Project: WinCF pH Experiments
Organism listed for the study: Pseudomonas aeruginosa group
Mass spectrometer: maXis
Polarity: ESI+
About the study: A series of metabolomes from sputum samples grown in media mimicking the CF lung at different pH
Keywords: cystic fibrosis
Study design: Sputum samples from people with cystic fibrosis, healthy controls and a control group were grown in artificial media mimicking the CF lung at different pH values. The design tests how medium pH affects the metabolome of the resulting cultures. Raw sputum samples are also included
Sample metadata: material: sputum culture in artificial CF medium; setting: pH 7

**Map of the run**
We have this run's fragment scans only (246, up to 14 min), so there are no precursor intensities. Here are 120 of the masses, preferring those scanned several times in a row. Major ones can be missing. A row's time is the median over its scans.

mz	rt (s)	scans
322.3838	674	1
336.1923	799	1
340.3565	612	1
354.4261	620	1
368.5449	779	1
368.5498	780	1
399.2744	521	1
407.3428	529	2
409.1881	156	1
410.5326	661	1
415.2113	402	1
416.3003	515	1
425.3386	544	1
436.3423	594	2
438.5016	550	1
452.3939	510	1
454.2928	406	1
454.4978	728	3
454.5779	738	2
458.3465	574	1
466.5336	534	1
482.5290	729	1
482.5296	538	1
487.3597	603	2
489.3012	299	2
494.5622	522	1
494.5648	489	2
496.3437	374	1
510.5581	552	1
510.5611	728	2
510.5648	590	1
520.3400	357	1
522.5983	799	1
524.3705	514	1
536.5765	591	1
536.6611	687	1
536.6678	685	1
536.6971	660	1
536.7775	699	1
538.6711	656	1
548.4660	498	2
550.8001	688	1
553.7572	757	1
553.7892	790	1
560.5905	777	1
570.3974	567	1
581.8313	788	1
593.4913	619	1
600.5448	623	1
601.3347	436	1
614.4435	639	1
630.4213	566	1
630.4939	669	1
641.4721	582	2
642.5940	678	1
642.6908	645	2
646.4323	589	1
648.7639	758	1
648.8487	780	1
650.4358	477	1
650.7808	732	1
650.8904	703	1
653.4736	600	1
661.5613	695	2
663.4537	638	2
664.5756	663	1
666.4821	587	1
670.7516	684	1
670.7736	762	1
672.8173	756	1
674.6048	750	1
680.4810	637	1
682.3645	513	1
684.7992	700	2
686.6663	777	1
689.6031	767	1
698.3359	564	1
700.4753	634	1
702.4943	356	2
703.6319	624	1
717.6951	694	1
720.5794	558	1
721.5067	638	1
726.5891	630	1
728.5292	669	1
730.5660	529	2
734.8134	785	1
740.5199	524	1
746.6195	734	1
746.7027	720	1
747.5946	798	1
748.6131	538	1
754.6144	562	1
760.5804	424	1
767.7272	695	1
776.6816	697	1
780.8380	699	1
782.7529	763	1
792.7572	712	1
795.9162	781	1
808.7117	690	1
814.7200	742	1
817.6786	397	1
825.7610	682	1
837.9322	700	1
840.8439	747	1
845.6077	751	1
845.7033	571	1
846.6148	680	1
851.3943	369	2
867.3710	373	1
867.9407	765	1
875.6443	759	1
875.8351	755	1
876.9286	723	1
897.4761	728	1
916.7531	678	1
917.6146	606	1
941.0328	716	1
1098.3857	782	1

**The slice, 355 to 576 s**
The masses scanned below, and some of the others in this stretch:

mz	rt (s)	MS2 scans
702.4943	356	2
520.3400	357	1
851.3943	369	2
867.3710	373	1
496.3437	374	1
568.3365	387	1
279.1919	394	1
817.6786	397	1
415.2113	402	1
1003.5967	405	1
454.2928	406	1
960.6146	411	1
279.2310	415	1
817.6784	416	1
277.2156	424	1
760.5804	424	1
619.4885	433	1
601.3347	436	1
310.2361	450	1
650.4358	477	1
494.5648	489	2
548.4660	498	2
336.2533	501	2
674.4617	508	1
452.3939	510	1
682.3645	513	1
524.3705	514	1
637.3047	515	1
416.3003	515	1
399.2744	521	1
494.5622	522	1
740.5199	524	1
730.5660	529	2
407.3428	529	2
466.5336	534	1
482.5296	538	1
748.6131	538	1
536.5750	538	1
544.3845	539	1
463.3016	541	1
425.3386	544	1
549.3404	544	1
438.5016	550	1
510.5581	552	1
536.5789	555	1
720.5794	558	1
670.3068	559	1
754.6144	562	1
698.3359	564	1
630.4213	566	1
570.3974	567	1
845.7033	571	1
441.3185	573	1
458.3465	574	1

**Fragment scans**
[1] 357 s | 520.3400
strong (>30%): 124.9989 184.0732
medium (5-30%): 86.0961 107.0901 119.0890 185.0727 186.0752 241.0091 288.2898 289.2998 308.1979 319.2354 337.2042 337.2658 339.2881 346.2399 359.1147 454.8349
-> Lipid: LPC 18:2 (C26H50NO7P, [M+H]+). The chain is known only by its carbons and double bonds.
Annotated peaks: 339.2881 C21H39O3+; 308.1979 C14H31NO4P+; 288.2898 C17H38NO2+; 184.0732 C5H15NO4P+; 124.9989 C2H6O4P+; 86.0961 C5H12N+

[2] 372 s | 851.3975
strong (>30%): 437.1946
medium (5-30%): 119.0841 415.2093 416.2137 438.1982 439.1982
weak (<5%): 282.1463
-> Tentative composition C48H60NaO12+. A better scan would help confirm this. Estimated probability 0.77.
Annotated peaks: 439.1982 C22H31O9+

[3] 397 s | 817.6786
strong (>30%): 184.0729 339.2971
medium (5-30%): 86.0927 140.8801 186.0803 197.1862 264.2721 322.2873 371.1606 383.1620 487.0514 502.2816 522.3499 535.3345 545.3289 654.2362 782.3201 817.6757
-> Tentatively the lipid PC O-38:2 (C46H90NO7P, [M+NH4]+).

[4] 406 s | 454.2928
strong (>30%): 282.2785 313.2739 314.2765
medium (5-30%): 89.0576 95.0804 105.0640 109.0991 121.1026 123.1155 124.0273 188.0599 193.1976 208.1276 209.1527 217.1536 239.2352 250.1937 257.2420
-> Fragments are those of a lysophosphatidylethanolamine. Mass fits LPE 16:0, C21H44NO7P, as [M+H]+. The spectrum gives chain length, not branching or attachment site.
Annotated peaks: 313.2739 C19H37O3+; 282.2785 C18H36NO+; 239.2352 C16H31O+; 209.1527 C13H21O2+

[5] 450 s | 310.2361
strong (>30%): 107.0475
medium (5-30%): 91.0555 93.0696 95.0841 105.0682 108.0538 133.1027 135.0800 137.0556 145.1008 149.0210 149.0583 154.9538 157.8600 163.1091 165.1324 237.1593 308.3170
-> Tentative composition C18H32NO3+. A better scan would help confirm this. Some main peaks are unassigned, so the spectrum may be mixed.

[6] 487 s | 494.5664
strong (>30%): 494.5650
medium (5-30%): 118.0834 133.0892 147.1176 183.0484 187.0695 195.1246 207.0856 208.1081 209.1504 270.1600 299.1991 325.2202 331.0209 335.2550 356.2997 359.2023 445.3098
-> Tentative composition C34H72N+. Some main peaks are unassigned, so the spectrum may be mixed.

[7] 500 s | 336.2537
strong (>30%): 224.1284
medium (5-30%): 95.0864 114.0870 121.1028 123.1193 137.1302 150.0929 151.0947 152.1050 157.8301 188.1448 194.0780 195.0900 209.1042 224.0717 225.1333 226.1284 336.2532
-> Ion C20H34NO3+, likely [M+H]+ of C20H33NO3; structure open. Estimated probability 0.72.
Annotated peaks: 336.2532 precursor; 224.1284 C12H18NO3+; 195.0900 C10H13NO3+•; 95.0864 C7H11+

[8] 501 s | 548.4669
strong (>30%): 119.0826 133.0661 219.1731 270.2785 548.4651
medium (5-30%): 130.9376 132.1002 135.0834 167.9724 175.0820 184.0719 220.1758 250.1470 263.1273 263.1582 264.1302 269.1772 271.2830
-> Tentative composition C34H62NO4+. Some main peaks are unassigned, so the spectrum may be mixed.

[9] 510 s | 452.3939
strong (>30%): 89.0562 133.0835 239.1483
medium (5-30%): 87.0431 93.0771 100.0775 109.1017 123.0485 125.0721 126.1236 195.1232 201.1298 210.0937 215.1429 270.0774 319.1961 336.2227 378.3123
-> Tentative composition C24H54NO6+. Some main peaks are unassigned, so the spectrum may be mixed.

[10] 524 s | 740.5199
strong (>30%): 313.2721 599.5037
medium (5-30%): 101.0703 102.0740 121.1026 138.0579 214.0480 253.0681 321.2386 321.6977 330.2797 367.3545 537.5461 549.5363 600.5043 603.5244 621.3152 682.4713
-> [M+H]+ of PE 36:4, C41H74NO8P (rule-based lipid annotation).
Annotated peaks: 599.5037 C39H67O4+; 549.5363 C40H69+; 367.3545 C24H47O2+; 330.2797 C22H36NO+; 313.2721 C19H37O3+; 214.0480 C5H13NO6P+

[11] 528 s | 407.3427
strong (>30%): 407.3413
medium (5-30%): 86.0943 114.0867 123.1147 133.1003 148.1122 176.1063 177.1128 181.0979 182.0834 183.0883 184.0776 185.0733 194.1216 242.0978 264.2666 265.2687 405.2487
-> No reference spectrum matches. No confident formula. Small ions: 148.1122 C10H14N+, 133.1003 C10H13+.

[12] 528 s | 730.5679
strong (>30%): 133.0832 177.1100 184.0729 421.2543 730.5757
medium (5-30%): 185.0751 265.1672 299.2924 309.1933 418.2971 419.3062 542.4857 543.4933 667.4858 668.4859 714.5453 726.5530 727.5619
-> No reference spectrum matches. No confident formula.

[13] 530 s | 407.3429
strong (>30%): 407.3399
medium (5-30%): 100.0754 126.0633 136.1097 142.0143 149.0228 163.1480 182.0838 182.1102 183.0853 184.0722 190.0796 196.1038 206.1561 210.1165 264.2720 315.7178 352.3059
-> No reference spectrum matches. No confident formula. Small ions: 163.1480 C12H19+, 142.0143 C5H4NO4+.

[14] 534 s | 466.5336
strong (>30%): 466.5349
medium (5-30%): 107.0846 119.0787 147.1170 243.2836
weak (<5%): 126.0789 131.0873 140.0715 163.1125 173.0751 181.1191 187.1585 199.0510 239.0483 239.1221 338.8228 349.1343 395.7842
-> Tentative composition C32H68N+.

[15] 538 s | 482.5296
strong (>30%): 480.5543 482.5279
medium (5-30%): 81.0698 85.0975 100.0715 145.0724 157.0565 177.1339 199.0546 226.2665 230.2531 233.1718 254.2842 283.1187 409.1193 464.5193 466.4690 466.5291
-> The ion is C32H68NO+. A better scan would help confirm this. Some main peaks are unassigned, so the spectrum may be mixed.

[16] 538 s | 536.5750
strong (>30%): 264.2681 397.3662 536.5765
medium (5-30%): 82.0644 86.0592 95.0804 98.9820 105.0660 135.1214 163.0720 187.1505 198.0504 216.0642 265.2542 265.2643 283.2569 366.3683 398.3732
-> Tentative composition C36H74NO+. A better scan would help confirm this.

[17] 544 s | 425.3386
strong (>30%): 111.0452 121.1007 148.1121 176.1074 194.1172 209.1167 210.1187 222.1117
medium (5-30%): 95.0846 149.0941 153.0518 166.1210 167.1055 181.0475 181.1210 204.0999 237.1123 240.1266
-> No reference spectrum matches. No confident formula. Small ions: 148.1121 C10H14N+, 121.1007 C9H13+.

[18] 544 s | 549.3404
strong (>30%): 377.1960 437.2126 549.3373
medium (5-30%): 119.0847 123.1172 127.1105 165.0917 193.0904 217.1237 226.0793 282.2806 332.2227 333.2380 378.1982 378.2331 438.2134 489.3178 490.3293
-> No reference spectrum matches. No confident formula. Losses from the precursor: C2H4O2 to 489.3178. Small ions: 165.0917 C10H13O2+, 123.1172 C9H15+, 119.0847 C9H11+.

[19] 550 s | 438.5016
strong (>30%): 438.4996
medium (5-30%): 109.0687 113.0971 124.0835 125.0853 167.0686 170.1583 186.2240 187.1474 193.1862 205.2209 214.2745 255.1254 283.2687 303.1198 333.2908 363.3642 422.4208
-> Tentative composition C30H64N+. A better scan would help confirm this.

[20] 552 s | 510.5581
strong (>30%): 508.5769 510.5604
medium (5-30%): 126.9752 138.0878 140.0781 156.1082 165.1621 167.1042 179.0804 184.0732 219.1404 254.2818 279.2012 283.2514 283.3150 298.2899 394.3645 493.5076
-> Tentative composition C34H72NO+. A better scan would help confirm this. Some main peaks are unassigned, so the spectrum may be mixed.

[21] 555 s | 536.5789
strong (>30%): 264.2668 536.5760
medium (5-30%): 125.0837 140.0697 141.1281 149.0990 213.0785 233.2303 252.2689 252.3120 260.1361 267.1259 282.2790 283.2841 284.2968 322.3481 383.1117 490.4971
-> Tentative composition C36H74NO+. A better scan would help confirm this. Estimated probability 0.71.
Annotated peaks: 536.5760 precursor; 322.3481 C22H44N+; 282.2790 C18H36NO+; 264.2668 C18H34N+; 252.2689 C17H34N+; 141.1281 C9H17O+

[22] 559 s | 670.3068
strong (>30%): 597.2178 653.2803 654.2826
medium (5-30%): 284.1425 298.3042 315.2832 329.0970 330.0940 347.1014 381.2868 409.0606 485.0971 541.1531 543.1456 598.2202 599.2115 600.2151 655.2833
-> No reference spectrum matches. No confident formula. Losses from the precursor: NH3 to 653.2803.

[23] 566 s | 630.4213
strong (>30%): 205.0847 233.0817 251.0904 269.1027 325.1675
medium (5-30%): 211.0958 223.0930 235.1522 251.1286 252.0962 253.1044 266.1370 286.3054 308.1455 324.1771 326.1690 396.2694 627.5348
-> Tentative composition C33H60NO10+. Estimated probability 0.63.
Annotated peaks: 325.1675 C20H23NO3+•; 269.1027 C13H17O6+; 266.1370 C14H20NO4+; 251.1286 C14H19O4+; 251.0904 C13H15O5+; 235.1522 C11H23O5+; 233.0817 C13H13O4+; 211.0958 C11H15O4+; 205.0847 C12H13O3+

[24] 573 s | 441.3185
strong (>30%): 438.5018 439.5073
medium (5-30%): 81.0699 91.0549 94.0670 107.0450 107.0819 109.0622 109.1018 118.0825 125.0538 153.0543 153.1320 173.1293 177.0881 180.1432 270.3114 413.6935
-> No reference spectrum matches. No confident formula. Small ions: 109.1018 C8H13+, 91.0549 C7H7+, 81.0699 C6H9+.

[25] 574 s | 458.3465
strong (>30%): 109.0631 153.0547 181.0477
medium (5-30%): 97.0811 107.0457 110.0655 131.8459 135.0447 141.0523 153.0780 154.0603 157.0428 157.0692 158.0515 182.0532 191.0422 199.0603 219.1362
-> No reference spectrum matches. No confident formula. Small ions: 154.0603 C6H8N3O2+.

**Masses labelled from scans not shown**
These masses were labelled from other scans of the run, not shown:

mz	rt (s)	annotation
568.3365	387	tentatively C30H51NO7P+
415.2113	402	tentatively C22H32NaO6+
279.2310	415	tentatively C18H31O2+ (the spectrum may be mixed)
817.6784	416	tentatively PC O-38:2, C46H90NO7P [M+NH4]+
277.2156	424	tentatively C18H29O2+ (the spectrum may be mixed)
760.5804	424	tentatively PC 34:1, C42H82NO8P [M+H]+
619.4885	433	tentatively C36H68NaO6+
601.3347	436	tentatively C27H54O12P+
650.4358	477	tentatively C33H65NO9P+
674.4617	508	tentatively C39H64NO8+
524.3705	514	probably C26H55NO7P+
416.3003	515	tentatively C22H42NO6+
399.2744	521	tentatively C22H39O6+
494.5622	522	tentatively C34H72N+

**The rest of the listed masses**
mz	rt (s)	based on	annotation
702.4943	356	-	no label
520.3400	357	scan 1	LPC 18:2, C26H50NO7P [M+H]+
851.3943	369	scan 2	tentatively C48H60NaO12+
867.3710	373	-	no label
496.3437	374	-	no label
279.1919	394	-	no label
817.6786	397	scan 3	tentatively PC O-38:2, C46H90NO7P [M+NH4]+
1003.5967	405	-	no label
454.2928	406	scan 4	LPE 16:0, C21H44NO7P [M+H]+
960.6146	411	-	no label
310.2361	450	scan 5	tentatively C18H32NO3+ (the spectrum may be mixed)
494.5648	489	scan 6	tentatively C34H72N+ (the spectrum may be mixed)
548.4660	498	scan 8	tentatively C34H62NO4+ (the spectrum may be mixed)
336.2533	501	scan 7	probably C20H33NO3 [M+H]+
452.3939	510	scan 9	tentatively C24H54NO6+ (the spectrum may be mixed)
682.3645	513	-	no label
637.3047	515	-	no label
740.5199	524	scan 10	PE 36:4, C41H74NO8P [M+H]+
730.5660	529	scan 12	no label
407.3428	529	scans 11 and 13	no label
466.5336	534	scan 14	tentatively C32H68N+
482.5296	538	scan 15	probably C32H68NO+ (the spectrum may be mixed)
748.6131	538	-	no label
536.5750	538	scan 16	tentatively C36H74NO+
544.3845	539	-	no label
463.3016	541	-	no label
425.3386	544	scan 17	no label
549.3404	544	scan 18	no label
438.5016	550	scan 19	tentatively C30H64N+
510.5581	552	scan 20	tentatively C34H72NO+ (the spectrum may be mixed)
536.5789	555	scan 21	tentatively C36H74NO+
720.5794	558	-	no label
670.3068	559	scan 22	no label
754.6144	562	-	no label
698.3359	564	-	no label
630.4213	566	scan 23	tentatively C33H60NO10+
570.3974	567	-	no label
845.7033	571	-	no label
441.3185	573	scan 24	no label
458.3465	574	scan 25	no label